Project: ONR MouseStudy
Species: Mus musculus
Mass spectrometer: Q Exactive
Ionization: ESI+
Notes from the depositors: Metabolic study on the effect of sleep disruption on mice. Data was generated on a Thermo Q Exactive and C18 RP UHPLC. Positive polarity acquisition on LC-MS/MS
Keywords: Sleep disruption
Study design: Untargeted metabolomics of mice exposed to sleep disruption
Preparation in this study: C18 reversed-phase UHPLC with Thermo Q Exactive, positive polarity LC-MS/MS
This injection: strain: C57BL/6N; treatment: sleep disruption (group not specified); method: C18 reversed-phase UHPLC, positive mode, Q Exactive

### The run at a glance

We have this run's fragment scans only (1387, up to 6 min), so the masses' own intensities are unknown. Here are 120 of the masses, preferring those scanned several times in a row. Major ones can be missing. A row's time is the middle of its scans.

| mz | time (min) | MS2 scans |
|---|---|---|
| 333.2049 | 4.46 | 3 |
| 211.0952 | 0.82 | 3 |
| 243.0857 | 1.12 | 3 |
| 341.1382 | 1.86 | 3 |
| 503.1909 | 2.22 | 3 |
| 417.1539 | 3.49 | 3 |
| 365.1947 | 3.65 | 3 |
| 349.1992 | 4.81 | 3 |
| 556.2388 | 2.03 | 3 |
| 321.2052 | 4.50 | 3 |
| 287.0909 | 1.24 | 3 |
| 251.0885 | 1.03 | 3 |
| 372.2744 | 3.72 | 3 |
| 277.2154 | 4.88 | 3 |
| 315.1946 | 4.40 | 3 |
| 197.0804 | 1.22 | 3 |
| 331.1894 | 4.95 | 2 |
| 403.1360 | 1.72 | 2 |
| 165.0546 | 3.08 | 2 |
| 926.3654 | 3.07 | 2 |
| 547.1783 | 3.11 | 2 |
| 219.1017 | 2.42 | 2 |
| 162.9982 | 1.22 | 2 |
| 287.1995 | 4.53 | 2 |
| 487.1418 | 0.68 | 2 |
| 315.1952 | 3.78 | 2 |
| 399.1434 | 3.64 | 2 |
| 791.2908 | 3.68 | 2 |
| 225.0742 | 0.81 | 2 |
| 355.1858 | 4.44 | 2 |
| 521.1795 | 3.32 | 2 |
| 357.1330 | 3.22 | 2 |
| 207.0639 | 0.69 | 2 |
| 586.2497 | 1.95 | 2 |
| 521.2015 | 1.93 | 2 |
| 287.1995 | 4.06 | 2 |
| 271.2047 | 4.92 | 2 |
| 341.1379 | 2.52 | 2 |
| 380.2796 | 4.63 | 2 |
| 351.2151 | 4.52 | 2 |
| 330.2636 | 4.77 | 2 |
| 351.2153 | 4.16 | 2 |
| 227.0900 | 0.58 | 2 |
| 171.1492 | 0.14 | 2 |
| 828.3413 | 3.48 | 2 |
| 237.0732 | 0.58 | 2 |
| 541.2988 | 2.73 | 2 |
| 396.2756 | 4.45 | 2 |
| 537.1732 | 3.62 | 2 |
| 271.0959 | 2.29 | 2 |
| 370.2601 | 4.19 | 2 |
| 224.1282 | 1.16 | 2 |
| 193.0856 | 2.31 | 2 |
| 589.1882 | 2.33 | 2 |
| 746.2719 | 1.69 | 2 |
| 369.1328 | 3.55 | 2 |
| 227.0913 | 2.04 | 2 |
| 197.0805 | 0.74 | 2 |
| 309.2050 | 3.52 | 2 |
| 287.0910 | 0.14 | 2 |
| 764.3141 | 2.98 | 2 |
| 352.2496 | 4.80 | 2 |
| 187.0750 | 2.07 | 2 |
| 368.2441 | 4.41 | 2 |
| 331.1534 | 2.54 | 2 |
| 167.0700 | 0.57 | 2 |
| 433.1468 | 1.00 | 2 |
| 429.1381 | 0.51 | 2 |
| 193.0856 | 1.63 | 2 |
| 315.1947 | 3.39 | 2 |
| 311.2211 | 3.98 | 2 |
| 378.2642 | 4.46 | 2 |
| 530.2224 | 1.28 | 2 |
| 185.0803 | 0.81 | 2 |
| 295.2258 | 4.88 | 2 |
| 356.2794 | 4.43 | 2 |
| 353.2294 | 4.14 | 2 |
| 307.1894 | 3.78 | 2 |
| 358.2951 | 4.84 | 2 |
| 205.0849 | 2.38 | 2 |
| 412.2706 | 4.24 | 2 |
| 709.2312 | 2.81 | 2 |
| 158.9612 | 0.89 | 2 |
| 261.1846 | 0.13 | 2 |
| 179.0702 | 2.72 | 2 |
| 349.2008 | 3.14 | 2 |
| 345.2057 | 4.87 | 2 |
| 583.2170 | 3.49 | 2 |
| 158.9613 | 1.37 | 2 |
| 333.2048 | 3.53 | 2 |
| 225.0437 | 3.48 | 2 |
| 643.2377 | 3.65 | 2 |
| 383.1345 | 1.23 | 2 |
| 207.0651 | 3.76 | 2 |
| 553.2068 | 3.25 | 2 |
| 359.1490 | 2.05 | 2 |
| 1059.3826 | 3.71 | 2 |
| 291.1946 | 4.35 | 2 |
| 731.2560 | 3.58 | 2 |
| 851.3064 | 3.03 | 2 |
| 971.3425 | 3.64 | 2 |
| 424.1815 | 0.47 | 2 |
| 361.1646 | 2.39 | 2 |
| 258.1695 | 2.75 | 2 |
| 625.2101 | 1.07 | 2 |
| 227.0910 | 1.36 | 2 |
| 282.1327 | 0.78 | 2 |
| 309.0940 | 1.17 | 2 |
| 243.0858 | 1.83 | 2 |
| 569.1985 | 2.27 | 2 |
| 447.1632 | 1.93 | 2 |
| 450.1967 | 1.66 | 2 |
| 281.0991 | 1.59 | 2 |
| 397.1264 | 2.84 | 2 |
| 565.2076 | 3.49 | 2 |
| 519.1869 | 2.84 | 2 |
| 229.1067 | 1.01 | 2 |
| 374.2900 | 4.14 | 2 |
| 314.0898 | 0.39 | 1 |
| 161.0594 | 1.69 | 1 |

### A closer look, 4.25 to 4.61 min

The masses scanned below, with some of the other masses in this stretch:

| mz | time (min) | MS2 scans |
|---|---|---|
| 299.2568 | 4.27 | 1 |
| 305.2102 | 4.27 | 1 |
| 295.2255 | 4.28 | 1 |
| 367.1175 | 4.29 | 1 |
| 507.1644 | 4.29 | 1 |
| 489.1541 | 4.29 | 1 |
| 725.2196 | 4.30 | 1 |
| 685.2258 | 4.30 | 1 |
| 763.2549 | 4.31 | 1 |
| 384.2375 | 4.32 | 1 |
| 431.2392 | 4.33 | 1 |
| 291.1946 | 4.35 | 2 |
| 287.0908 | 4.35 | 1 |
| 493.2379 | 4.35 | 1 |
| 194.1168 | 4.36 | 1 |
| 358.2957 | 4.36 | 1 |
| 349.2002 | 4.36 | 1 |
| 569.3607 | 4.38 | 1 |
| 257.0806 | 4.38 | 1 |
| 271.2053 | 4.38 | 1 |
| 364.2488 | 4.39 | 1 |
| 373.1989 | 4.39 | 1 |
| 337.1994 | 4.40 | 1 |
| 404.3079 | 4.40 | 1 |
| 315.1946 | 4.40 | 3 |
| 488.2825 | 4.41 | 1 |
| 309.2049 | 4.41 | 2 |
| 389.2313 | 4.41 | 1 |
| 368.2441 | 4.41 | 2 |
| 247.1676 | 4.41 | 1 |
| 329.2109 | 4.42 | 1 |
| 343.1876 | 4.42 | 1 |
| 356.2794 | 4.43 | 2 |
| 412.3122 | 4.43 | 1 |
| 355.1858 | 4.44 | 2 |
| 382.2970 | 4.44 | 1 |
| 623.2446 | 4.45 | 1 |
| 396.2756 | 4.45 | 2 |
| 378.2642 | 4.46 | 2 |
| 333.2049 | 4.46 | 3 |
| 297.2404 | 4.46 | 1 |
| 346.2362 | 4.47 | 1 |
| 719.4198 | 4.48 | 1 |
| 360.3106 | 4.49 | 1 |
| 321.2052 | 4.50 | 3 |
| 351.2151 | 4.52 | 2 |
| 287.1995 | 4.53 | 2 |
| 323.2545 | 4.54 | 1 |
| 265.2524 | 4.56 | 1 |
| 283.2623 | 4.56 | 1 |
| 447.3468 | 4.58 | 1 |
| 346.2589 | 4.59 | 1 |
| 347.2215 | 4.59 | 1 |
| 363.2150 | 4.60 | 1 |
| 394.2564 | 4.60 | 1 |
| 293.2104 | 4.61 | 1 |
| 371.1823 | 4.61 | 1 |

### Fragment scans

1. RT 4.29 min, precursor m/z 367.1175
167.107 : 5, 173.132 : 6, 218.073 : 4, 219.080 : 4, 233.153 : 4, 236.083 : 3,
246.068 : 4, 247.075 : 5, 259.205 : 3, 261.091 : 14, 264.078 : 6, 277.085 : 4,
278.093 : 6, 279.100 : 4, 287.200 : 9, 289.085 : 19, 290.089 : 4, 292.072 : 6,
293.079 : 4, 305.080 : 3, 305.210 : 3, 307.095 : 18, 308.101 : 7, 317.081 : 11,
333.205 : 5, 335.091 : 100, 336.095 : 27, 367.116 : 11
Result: C21H19O6+; most likely C21H18O6 as [M+H]+. No structure assigned.
Annotated peaks:
  219.080 = C16H11O+
  247.075 = C17H11O2+
  261.091 = C18H13O2+
  289.085 = C19H13O3+ (C2H6O3 lost)
  307.095 = C19H15O4+ (C2H4O2 lost)
  317.081 = C20H13O4+
  335.091 = C20H15O5+ (CH4O lost)
  367.116 = C21H19O6+ (precursor)

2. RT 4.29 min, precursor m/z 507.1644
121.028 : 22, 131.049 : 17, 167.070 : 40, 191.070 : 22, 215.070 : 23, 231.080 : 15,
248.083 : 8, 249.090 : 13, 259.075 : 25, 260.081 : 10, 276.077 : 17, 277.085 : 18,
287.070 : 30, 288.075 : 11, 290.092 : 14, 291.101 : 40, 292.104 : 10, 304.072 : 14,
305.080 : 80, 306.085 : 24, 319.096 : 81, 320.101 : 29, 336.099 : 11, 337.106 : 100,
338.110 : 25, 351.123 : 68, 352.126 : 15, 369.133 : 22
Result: C28H27O9+; most likely C28H26O9 as [M+H]+. No structure assigned.
Chance of each structure for C28H26O9 [M+H]+:
  COc1cc(C2Oc3c(OC)cc(C=CC=O)cc3C2COC(=O)c2ccc(O)cc2)cc(OC)c1O (in silico), p=21%
  something else, p=79%
Annotated peaks:
  121.028 = C7H5O2+
  131.049 = C9H7O+
  167.070 = C9H11O3+
  191.070 = C11H11O3+
  215.070 = C13H11O3+
  231.080 = C17H11O+
  249.090 = C17H13O2+
  259.075 = C18H11O2+
  276.077 = C18H12O3+•
  277.085 = C18H13O3+
  287.070 = C19H11O3+
  291.101 = C19H15O3+
  304.072 = C19H12O4+•
  305.080 = C19H13O4+
  319.096 = C20H15O4+
  336.099 = C20H16O5+•
  337.106 = C20H17O5+
  351.123 = C21H19O5+
  369.133 = C21H21O6+

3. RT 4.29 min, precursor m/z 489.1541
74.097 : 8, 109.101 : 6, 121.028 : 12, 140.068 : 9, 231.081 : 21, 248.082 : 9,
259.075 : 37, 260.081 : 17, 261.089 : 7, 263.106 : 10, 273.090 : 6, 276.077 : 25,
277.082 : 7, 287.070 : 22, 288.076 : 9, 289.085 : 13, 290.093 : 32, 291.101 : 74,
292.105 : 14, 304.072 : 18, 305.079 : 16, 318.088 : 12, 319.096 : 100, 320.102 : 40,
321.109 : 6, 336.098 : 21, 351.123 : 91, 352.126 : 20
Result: Appears at about the same time as scan 2, and together they fit one molecule, C28H26O9, as [M+H]+ there and [M+H-H2O]+ here. The ion is then C28H25O8+.
Annotated peaks:
  109.101 = C8H13+
  121.028 = C7H5O2+
  231.081 = C17H11O+
  259.075 = C18H11O2+
  263.106 = C18H15O2+
  273.090 = C19H13O2+
  276.077 = C18H12O3+•
  287.070 = C19H11O3+
  289.085 = C19H13O3+
  290.093 = C19H14O3+•
  291.101 = C19H15O3+
  304.072 = C19H12O4+•
  318.088 = C20H14O4+•
  319.096 = C20H15O4+
  336.098 = C20H16O5+•
  351.123 = C21H19O5+

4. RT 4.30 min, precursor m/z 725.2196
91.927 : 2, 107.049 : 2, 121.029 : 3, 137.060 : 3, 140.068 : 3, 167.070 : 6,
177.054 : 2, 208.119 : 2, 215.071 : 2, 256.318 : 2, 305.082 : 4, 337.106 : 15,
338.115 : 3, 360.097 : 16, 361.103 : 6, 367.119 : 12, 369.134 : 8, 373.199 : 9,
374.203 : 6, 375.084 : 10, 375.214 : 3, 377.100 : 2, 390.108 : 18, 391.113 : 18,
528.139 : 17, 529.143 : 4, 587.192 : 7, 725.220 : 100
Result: Candidate ion formulas, none certain: C38H38NaO13+ 0.11. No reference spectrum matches.

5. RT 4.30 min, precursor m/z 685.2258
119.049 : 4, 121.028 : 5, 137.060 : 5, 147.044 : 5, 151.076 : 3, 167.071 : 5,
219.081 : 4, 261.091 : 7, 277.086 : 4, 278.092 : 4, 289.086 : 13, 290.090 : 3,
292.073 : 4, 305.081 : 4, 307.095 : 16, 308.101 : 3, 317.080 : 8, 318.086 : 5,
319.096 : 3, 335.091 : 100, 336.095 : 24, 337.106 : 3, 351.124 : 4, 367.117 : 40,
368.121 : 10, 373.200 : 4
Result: Candidate ion formulas, none certain: C38H37O12+ 0.57; C31H42O15P+ 0.10. Top candidate: [M+H]+ of C38H36O12. Assuming C38H37O12+: fragment formulas: 373.200 C22H29O5+, 367.117 C21H19O6+, 335.091 C20H15O5+, 317.080 C20H13O4+, 307.095 C19H15O4+, 289.086 C19H13O3+, 261.091 C18H13O2+, 167.071 C9H11O3+, 147.044 C9H7O2+, 121.028 C7H5O2+, 119.049 C8H7O+. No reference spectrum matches.

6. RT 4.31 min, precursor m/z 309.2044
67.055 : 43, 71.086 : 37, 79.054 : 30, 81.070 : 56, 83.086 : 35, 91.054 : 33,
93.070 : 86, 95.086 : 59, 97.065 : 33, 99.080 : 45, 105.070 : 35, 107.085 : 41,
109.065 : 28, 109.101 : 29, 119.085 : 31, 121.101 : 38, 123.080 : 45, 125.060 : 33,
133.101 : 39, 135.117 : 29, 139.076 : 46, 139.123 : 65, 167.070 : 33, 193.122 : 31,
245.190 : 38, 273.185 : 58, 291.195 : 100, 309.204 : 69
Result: Neutral losses: H2O to 291.195, 2 H2O to 273.185. Small ions: 139.123 C8H15N2+, 135.117 C10H15+, 133.101 C10H13+, 121.101 C9H13+, 119.085 C9H11+, 109.101 C8H13+, 109.065 C7H9O+, 107.085 C8H11+, 105.070 C8H9+, 99.080 C6H11O+, 95.086 C7H11+, 93.070 C7H9+, 91.054 C7H7+, 83.086 C6H11+, 81.070 C6H9+, 79.054 C6H7+, 71.086 C5H11+, 67.055 C5H7+. Formula: undetermined. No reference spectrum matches.

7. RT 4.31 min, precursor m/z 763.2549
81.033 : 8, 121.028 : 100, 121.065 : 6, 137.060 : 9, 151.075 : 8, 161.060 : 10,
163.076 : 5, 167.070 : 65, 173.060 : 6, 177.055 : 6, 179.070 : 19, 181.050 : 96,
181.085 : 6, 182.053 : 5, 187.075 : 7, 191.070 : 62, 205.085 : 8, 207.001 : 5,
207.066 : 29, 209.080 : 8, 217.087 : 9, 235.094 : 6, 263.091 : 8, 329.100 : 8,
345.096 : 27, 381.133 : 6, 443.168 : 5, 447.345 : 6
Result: Small ions: 121.065 C8H9O+, 81.033 C5H5O+. Formula: undetermined. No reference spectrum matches.

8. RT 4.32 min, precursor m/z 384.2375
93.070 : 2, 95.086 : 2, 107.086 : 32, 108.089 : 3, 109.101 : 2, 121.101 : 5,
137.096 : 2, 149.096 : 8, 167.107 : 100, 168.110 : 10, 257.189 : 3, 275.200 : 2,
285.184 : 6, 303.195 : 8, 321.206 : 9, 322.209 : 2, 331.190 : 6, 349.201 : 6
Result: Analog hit: 9-hydroxy-7-(2-hydroxypropan-2-yl)-1,4a-dimethyl-2,3,4,9,10,10a-hexahydrophenanthrene-1-carboxylic acid | CC(C)(O)c1ccc2c(c1)C(O)CC1C(C)(C(=O)O)CCCC21C | [M+NH4]+ | delta +34.0055 | +H2O2. Formula C20H30O6, [M+NH4]+. Probably two hydroxyls across a double bond; the site is not known. The scaffold is a hypothesis.
Annotated peaks:
  93.070 = C7H9+
  95.086 = C7H11+
  107.086 = C8H11+
  109.101 = C8H13+
  121.101 = C9H13+
  149.096 = C10H13O+
  167.107 = C10H15O2+
  275.200 = C18H27O2+
  285.184 = C19H25O2+
  303.195 = C19H27O3+
  321.206 = C19H29O4+ (CH5NO2 lost)
  331.190 = C20H27O4+ (2 H2O + NH3 lost)
  349.201 = C20H29O5+ (H2O + NH3 lost)

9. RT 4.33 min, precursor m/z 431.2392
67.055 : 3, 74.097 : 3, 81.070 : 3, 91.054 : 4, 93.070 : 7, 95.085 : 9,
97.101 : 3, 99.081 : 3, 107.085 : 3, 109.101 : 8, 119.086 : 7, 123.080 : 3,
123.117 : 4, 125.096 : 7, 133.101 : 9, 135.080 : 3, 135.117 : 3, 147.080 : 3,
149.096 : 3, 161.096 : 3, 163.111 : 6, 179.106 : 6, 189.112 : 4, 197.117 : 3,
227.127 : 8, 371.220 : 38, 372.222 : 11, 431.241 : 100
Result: Best ion formula, uncertain: C23H36NaO6+.
Annotated peaks:
  67.055 = C5H7+
  81.070 = C6H9+
  91.054 = C7H7+
  93.070 = C7H9+
  95.085 = C7H11+
  97.101 = C7H13+
  99.081 = C6H11O+
  107.085 = C8H11+
  109.101 = C8H13+
  119.086 = C9H11+
  123.080 = C8H11O+
  123.117 = C9H15+
  125.096 = C8H13O+
  133.101 = C10H13+
  135.080 = C9H11O+
  135.117 = C10H15+
  147.080 = C10H11O+
  149.096 = C10H13O+
  161.096 = C11H13O+
  163.111 = C11H15O+
  179.106 = C11H15O2+
  189.112 = C9H17O4+
  197.117 = C11H17O3+
  227.127 = C12H19O4+
  371.220 = C21H32NaO4+ (C2H4O2 lost)
  431.241 = C23H36NaO6+ (precursor)

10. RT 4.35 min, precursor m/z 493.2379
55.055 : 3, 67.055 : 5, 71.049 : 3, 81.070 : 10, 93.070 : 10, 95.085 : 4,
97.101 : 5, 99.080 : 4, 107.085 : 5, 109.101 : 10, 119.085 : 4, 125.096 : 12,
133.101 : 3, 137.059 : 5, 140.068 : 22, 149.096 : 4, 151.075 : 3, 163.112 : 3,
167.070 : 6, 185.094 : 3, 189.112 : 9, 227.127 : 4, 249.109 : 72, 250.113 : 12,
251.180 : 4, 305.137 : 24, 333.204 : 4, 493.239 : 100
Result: C24H38NaO9+; most likely C24H38O9 as [M+Na]+. No structure assigned.
Annotated peaks:
  55.055 = C4H7+
  67.055 = C5H7+
  71.049 = C4H7O+
  81.070 = C6H9+
  93.070 = C7H9+
  95.085 = C7H11+
  97.101 = C7H13+
  99.080 = C6H11O+
  107.085 = C8H11+
  109.101 = C8H13+
  119.085 = C9H11+
  125.096 = C8H13O+
  149.096 = C10H13O+
  163.112 = C11H15O+
  167.070 = C9H11O3+
  185.094 = C11H14NaO+
  189.112 = C9H17O4+
  227.127 = C12H19O4+
  249.109 = C12H18NaO4+
  251.180 = C19H23+
  493.239 = C24H38NaO9+ (precursor)

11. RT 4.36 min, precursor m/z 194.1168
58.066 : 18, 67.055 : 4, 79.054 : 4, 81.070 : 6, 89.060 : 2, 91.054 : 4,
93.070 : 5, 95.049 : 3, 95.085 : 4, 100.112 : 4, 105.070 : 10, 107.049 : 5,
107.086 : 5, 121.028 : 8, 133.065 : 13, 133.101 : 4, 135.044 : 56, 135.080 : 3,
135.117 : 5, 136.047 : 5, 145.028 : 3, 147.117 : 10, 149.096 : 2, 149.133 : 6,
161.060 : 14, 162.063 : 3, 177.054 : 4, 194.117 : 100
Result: Ion formula C11H16NO2+; adduct and structure open.
Annotated peaks:
  67.055 = C5H7+
  79.054 = C6H7+
  81.070 = C6H9+
  91.054 = C7H7+
  93.070 = C7H9+
  95.049 = C6H7O+ (C5H9NO lost)
  95.085 = C7H11+ (C4H5NO2 lost)
  105.070 = C8H9+ (C3H7NO2 lost)
  107.049 = C7H7O+ (C4H9NO lost)
  107.086 = C8H11+ (C3H5NO2 lost)
  121.028 = C7H5O2+ (C4H11N lost)
  133.065 = C9H9O+ (C2H7NO lost)
  133.101 = C10H13+ (CH3NO2 lost)
  135.044 = C8H7O2+ (C3H9N lost)
  135.080 = C9H11O+ (C2H5NO lost)
  135.117 = C10H15+ (CHNO2 lost)
  149.096 = C10H13O+ (CH3NO lost)
  194.117 = C11H16NO2+ (precursor)

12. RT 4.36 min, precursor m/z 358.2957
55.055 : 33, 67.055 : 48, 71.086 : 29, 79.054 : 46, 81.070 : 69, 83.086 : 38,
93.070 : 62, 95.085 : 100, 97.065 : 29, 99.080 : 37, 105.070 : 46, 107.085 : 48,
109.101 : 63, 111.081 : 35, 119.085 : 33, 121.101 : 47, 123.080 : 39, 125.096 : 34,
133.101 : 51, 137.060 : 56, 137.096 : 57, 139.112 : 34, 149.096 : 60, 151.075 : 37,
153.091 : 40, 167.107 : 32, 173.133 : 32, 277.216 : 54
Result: C20H40NO4+; most likely C20H36O4 as [M+NH4]+. No structure assigned.
Annotated peaks:
  55.055 = C4H7+
  67.055 = C5H7+
  71.086 = C5H11+
  79.054 = C6H7+
  81.070 = C6H9+
  83.086 = C6H11+
  93.070 = C7H9+
  95.085 = C7H11+
  97.065 = C6H9O+
  99.080 = C6H11O+
  105.070 = C8H9+
  107.085 = C8H11+
  109.101 = C8H13+
  111.081 = C7H11O+
  119.085 = C9H11+
  121.101 = C9H13+
  123.080 = C8H11O+
  125.096 = C8H13O+
  133.101 = C10H13+
  137.096 = C9H13O+
  139.112 = C9H15O+
  149.096 = C10H13O+
  151.075 = C9H11O2+
  153.091 = C9H13O2+
  167.107 = C10H15O2+
  173.133 = C13H17+
  277.216 = C18H29O2+

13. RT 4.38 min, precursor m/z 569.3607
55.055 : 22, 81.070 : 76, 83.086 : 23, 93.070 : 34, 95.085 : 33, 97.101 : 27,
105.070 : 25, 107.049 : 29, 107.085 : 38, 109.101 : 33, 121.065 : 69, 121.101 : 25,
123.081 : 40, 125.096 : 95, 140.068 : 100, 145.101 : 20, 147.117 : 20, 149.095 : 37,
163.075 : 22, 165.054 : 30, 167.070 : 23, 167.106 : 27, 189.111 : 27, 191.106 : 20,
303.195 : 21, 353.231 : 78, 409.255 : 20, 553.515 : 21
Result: Small ions: 147.117 C11H15+, 145.101 C11H13+, 123.081 C8H11O+, 121.101 C9H13+, 109.101 C8H13+, 107.085 C8H11+, 105.070 C8H9+, 97.101 C7H13+, 95.085 C7H11+, 93.070 C7H9+, 83.086 C6H11+, 81.070 C6H9+, 55.055 C4H7+. Formula: undetermined. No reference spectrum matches.

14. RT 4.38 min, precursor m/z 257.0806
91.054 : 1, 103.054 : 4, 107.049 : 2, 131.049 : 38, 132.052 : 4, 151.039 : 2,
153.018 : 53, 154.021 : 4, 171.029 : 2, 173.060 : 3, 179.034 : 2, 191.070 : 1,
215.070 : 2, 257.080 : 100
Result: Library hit: Pinocembrin; C15H12O4; [M+H]+; O=C1CC(c2ccccc2)Oc2cc(O)cc(O)c21.
Annotated peaks:
  103.054 = C8H7+
  107.049 = C7H7O+
  131.049 = C9H7O+
  151.039 = C8H7O3+
  153.018 = C7H5O4+
  173.060 = C11H9O2+ (C4H4O2 lost)
  179.034 = C9H7O4+ (C6H6 lost)
  191.070 = C11H11O3+ (C4H2O lost)
  215.070 = C13H11O3+ (C2H2O lost)
  257.080 = C15H13O4+ (precursor)

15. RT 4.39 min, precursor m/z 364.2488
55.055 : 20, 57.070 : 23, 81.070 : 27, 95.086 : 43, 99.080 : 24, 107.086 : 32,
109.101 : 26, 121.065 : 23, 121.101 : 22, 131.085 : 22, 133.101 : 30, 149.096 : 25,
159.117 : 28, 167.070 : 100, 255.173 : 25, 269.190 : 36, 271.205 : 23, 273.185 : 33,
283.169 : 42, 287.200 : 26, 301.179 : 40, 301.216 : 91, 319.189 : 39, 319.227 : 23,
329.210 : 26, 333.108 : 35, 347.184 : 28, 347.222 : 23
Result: Best ion formula, uncertain: C21H34NO4+.
Annotated peaks:
  55.055 = C4H7+
  57.070 = C4H9+
  81.070 = C6H9+
  95.086 = C7H11+
  99.080 = C6H11O+
  107.086 = C8H11+
  109.101 = C8H13+
  121.065 = C8H9O+
  121.101 = C9H13+
  131.085 = C10H11+
  133.101 = C10H13+
  149.096 = C10H13O+
  159.117 = C12H15+
  167.070 = C9H11O3+
  269.190 = C19H25O+
  271.205 = C19H27O+ (C2H7NO3 lost)
  273.185 = C18H25O2+ (C3H9NO2 lost)
  283.169 = C19H23O2+
  287.200 = C19H27O2+ (C2H7NO2 lost)
  301.179 = C19H25O3+
  301.216 = C20H29O2+ (CH5NO2 lost)
  319.189 = C19H27O4+ (C2H7N lost)
  319.227 = C20H31O3+ (CH3NO lost)
  329.210 = C21H29O3+ (H2O + NH3 lost)
  347.222 = C21H31O4+ (NH3 lost)

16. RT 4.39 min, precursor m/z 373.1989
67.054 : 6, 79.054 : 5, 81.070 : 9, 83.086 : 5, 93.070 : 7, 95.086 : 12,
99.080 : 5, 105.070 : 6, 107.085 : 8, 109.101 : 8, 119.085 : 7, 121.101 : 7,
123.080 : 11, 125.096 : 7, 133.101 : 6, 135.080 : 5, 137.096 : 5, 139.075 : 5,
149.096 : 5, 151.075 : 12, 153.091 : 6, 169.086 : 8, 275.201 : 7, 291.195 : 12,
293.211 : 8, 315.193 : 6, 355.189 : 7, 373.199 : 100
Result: Best ion formula, uncertain: C20H30NaO5+. This scan alone may not settle the call.
Annotated peaks:
  67.054 = C5H7+
  79.054 = C6H7+
  81.070 = C6H9+
  83.086 = C6H11+
  93.070 = C7H9+
  95.086 = C7H11+
  99.080 = C6H11O+
  105.070 = C8H9+
  107.085 = C8H11+
  109.101 = C8H13+
  119.085 = C9H11+
  121.101 = C9H13+
  123.080 = C8H11O+
  125.096 = C8H13O+
  133.101 = C10H13+
  135.080 = C9H11O+
  137.096 = C9H13O+
  139.075 = C8H11O2+
  149.096 = C10H13O+
  151.075 = C9H11O2+
  153.091 = C9H13O2+
  169.086 = C9H13O3+
  275.201 = C18H27O2+ (C2H3NaO3 lost)
  291.195 = C18H27O3+ (C2H3NaO2 lost)
  293.211 = C18H29O3+ (C2HNaO2 lost)
  315.193 = C18H28NaO3+ (C2H2O2 lost)
  355.189 = C20H28NaO4+ (H2O lost)
  373.199 = C20H30NaO5+ (precursor)

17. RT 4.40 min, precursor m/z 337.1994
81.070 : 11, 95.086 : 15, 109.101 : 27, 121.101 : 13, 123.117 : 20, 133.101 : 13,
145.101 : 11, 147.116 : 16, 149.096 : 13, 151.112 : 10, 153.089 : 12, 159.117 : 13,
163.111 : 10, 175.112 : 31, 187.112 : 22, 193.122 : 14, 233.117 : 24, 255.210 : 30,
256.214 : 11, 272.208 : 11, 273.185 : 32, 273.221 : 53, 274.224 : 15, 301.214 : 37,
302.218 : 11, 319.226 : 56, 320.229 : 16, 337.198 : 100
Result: Neutral losses: CH2O2 + H2O to 273.185. Small ions: 159.117 C12H15+, 149.096 C10H13O+, 147.116 C11H15+, 145.101 C11H13+, 133.101 C10H13+, 123.117 C9H15+, 121.101 C9H13+, 109.101 C8H13+, 95.086 C7H11+, 81.070 C6H9+. Formula: undetermined. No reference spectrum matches.

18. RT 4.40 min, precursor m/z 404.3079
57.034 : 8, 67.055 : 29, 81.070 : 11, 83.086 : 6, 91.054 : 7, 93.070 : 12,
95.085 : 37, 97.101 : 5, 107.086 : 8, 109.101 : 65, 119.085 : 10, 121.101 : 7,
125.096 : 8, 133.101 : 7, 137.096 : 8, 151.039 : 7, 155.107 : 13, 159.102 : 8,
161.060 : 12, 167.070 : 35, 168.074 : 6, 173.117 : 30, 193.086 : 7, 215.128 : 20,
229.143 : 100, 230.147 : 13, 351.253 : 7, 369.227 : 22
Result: Small ions: 173.117 C9H17O3+, 159.102 C8H15O3+, 155.107 C9H15O2+, 137.096 C9H13O+, 133.101 C10H13+, 125.096 C8H13O+, 121.101 C9H13+, 119.085 C9H11+, 109.101 C8H13+, 107.086 C8H11+, 97.101 C7H13+, 95.085 C7H11+, 93.070 C7H9+, 91.054 C7H7+, 83.086 C6H11+, 81.070 C6H9+, 67.055 C5H7+, 57.034 C3H5O+. Formula: undetermined. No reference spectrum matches.

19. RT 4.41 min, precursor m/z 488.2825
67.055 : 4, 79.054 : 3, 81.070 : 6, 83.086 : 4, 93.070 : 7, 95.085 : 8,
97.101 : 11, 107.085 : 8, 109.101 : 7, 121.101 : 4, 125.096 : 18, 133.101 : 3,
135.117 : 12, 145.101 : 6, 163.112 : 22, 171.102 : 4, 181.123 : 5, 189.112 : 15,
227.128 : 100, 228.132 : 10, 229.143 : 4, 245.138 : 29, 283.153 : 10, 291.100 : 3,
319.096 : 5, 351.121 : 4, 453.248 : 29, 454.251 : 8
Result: Elutes with scan 10, and together they fit one molecule, C24H38O9, as [M+Na]+ there and [M+NH4]+ here. That would make the ion C24H42NO9+.
Annotated peaks:
  81.070 = C6H9+
  83.086 = C6H11+
  93.070 = C7H9+
  95.085 = C7H11+
  97.101 = C7H13+
  107.085 = C8H11+
  109.101 = C8H13+
  125.096 = C8H13O+
  135.117 = C10H15+
  145.101 = C11H13+
  163.112 = C11H15O+
  171.102 = C9H15O3+
  181.123 = C11H17O2+
  189.112 = C9H17O4+
  227.128 = C12H19O4+
  245.138 = C12H21O5+
  283.153 = C15H23O5+
  453.248 = C24H37O8+ (H2O + NH3 lost)

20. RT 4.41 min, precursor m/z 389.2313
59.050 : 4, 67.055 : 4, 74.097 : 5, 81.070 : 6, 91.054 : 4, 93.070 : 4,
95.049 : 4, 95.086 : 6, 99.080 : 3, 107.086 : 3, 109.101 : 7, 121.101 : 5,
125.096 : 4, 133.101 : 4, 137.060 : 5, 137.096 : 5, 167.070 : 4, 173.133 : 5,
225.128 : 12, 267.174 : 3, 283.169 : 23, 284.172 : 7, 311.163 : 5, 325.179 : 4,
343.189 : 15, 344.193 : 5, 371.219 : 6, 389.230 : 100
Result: Best ion formula, uncertain: C23H33O5+.
Annotated peaks:
  59.050 = C3H7O+
  67.055 = C5H7+
  81.070 = C6H9+
  91.054 = C7H7+
  93.070 = C7H9+
  95.049 = C6H7O+
  95.086 = C7H11+
  99.080 = C6H11O+
  107.086 = C8H11+
  109.101 = C8H13+
  121.101 = C9H13+
  125.096 = C8H13O+
  133.101 = C10H13+
  137.096 = C9H13O+
  167.070 = C9H11O3+
  173.133 = C13H17+
  225.128 = C16H17O+
  267.174 = C19H23O+
  283.169 = C19H23O2+
  311.163 = C20H23O3+
  325.179 = C21H25O3+
  343.189 = C21H27O4+ (C2H6O lost)
  389.230 = C23H33O5+ (precursor)

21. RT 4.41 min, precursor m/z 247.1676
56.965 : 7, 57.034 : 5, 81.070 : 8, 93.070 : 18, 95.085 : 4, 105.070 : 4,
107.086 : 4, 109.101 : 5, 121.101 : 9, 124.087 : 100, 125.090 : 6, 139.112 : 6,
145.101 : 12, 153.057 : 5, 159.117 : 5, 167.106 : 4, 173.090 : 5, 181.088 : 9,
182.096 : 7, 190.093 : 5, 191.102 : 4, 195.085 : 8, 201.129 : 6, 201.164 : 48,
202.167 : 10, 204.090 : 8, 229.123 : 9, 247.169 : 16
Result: Ion formula C16H23O2+; adduct and structure open. This scan alone may not settle the call.

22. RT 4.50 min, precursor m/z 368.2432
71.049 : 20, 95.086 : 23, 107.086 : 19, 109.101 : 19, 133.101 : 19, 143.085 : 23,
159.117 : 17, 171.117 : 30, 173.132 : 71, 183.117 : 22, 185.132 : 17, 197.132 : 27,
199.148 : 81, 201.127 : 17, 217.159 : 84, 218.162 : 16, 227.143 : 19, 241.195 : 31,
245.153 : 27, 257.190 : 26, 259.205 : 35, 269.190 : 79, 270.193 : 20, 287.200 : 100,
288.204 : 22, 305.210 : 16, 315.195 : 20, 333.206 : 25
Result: C20H34NO5+; most likely C20H30O5 as [M+NH4]+. No structure assigned.
Annotated peaks:
  71.049 = C4H7O+
  95.086 = C7H11+
  107.086 = C8H11+
  109.101 = C8H13+
  133.101 = C10H13+
  143.085 = C11H11+
  159.117 = C12H15+
  171.117 = C13H15+
  173.132 = C13H17+
  183.117 = C14H15+
  185.132 = C14H17+
  197.132 = C15H17+
  199.148 = C15H19+
  201.127 = C14H17O+
  217.159 = C15H21O+
  241.195 = C18H25+
  257.190 = C18H25O+
  259.205 = C18H27O+
  269.190 = C19H25O+
  287.200 = C19H27O2+
  305.210 = C19H29O3+ (CH5NO2 lost)
  315.195 = C20H27O3+ (2 H2O + NH3 lost)
  333.206 = C20H29O4+ (H2O + NH3 lost)

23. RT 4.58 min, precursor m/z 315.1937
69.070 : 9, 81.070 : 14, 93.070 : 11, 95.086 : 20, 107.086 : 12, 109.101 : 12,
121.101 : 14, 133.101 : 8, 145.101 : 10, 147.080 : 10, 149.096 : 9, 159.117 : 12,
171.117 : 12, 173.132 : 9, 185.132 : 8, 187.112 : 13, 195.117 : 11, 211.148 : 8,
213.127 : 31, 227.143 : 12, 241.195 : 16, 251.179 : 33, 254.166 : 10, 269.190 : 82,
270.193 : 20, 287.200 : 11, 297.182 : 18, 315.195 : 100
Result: Ion formula C20H27O3+; adduct and structure open. Class: Prenol lipids.
Annotated peaks:
  69.070 = C5H9+
  81.070 = C6H9+
  93.070 = C7H9+
  95.086 = C7H11+
  107.086 = C8H11+
  109.101 = C8H13+
  121.101 = C9H13+
  133.101 = C10H13+
  145.101 = C11H13+
  147.080 = C10H11O+
  149.096 = C10H13O+
  159.117 = C12H15+
  171.117 = C13H15+
  173.132 = C13H17+
  185.132 = C14H17+
  187.112 = C13H15O+
  195.117 = C15H15+
  211.148 = C16H19+
  213.127 = C15H17O+
  227.143 = C16H19O+ (C4H8O2 lost)
  241.195 = C18H25+ (C2H2O3 lost)
  251.179 = C19H23+ (CH2O2 + H2O lost)
  254.166 = C18H22O+•
  269.190 = C19H25O+ (CH2O2 lost)
  287.200 = C19H27O2+ (CO lost)
  315.195 = C20H27O3+ (precursor)

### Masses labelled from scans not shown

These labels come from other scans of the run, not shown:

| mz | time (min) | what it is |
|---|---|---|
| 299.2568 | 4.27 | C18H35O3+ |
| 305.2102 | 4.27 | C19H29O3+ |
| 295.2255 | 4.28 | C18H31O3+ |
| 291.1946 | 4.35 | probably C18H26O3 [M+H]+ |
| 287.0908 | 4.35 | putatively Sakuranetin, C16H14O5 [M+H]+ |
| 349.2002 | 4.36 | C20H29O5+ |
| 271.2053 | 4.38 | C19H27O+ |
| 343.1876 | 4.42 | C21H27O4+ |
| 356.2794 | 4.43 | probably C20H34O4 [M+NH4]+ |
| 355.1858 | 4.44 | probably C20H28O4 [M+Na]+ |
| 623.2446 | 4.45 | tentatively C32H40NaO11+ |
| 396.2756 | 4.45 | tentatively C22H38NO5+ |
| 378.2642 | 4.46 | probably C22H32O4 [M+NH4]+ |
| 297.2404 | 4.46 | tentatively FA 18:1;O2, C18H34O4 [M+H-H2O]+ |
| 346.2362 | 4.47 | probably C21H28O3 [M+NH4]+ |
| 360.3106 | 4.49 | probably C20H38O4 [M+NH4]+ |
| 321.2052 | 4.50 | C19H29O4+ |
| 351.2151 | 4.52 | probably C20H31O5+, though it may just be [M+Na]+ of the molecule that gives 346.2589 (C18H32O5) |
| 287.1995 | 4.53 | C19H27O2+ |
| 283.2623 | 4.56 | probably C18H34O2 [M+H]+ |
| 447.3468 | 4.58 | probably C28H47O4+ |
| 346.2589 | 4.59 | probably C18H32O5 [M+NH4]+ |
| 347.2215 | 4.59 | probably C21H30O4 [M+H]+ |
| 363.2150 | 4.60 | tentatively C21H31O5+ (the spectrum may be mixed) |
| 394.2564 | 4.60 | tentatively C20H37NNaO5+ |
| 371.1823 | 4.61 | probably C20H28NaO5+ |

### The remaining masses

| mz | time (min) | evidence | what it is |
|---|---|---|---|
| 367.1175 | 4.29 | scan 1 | probably C21H18O6 [M+H]+ |
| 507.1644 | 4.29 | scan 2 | probably C28H26O9 [M+H]+ |
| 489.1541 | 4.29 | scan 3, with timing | probably [M+H-H2O]+ of the molecule that gives 507.1644 (C28H26O9) |
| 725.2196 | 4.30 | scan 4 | no label |
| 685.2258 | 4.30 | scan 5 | no label |
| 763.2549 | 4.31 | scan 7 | no label |
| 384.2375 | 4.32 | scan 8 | probably C20H30O6 [M+NH4]+ |
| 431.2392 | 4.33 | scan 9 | tentatively C23H36NaO6+ |
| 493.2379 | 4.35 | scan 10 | probably C24H38O9 [M+Na]+ |
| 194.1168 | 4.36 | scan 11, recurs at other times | C11H16NO2+ (perhaps background, or a peak's tail) |
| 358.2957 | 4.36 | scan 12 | probably C20H36O4 [M+NH4]+ |
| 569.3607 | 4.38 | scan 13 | no label |
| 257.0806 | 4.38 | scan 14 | putatively Pinocembrin, C15H12O4 [M+H]+ |
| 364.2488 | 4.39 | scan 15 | tentatively C21H34NO4+ |
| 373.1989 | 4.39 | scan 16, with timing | probably [M+Na]+ of the molecule that gives 368.2441 (C20H30O5) |
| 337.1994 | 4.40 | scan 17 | no label |
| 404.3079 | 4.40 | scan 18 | no label |
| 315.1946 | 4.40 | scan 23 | C20H27O3+ |
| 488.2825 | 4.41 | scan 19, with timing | probably [M+NH4]+ of the molecule that gives 493.2379 (C24H38O9) |
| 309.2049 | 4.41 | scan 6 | no label |
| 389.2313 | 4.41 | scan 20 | tentatively C23H33O5+ |
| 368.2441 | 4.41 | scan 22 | probably C20H30O5 [M+NH4]+ |
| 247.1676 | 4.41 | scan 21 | probably C16H23O2+ |
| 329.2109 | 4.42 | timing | probably [M+H]+ of the molecule that gives 346.2362 (C21H28O3) |
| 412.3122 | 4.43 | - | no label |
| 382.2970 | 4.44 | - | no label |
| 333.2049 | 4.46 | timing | probably [M+H]+ of the molecule that gives 355.1858 (C20H28O4) |
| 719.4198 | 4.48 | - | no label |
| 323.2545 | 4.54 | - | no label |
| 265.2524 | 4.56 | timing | probably [M+H-H2O]+ of the molecule that gives 283.2623 (C18H34O2) |
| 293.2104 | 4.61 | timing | probably [M+H-2H2O]+ of the molecule that gives 346.2589 (C18H32O5) |

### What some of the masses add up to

- At 4.29 min, 2 masses probably come from one molecule, C28H26O9: 507.1644 [M+H]+ and 489.1541 [M+H-H2O]+.
- At 4.35 min, 2 masses probably come from one molecule, C24H38O9: 493.2379 [M+Na]+ and 488.2825 [M+NH4]+.
- At 4.41 min, 2 masses probably come from one molecule, C20H30O5: 368.2441 [M+NH4]+ and 373.1989 [M+Na]+.
- At 4.44 min, 2 masses probably come from one molecule, C20H28O4: 355.1858 [M+Na]+ and 333.2049 [M+H]+.
- At 4.47 min, 2 masses probably come from one molecule, C21H28O3: 346.2362 [M+NH4]+ and 329.2109 [M+H]+.
- At 4.56 min, 2 masses probably come from one molecule, C18H34O2: 283.2623 [M+H]+ and 265.2524 [M+H-H2O]+.
- At 4.59 min, 2 masses probably come from one molecule, C18H32O5: 346.2589 [M+NH4]+ and 293.2104 [M+H-2H2O]+.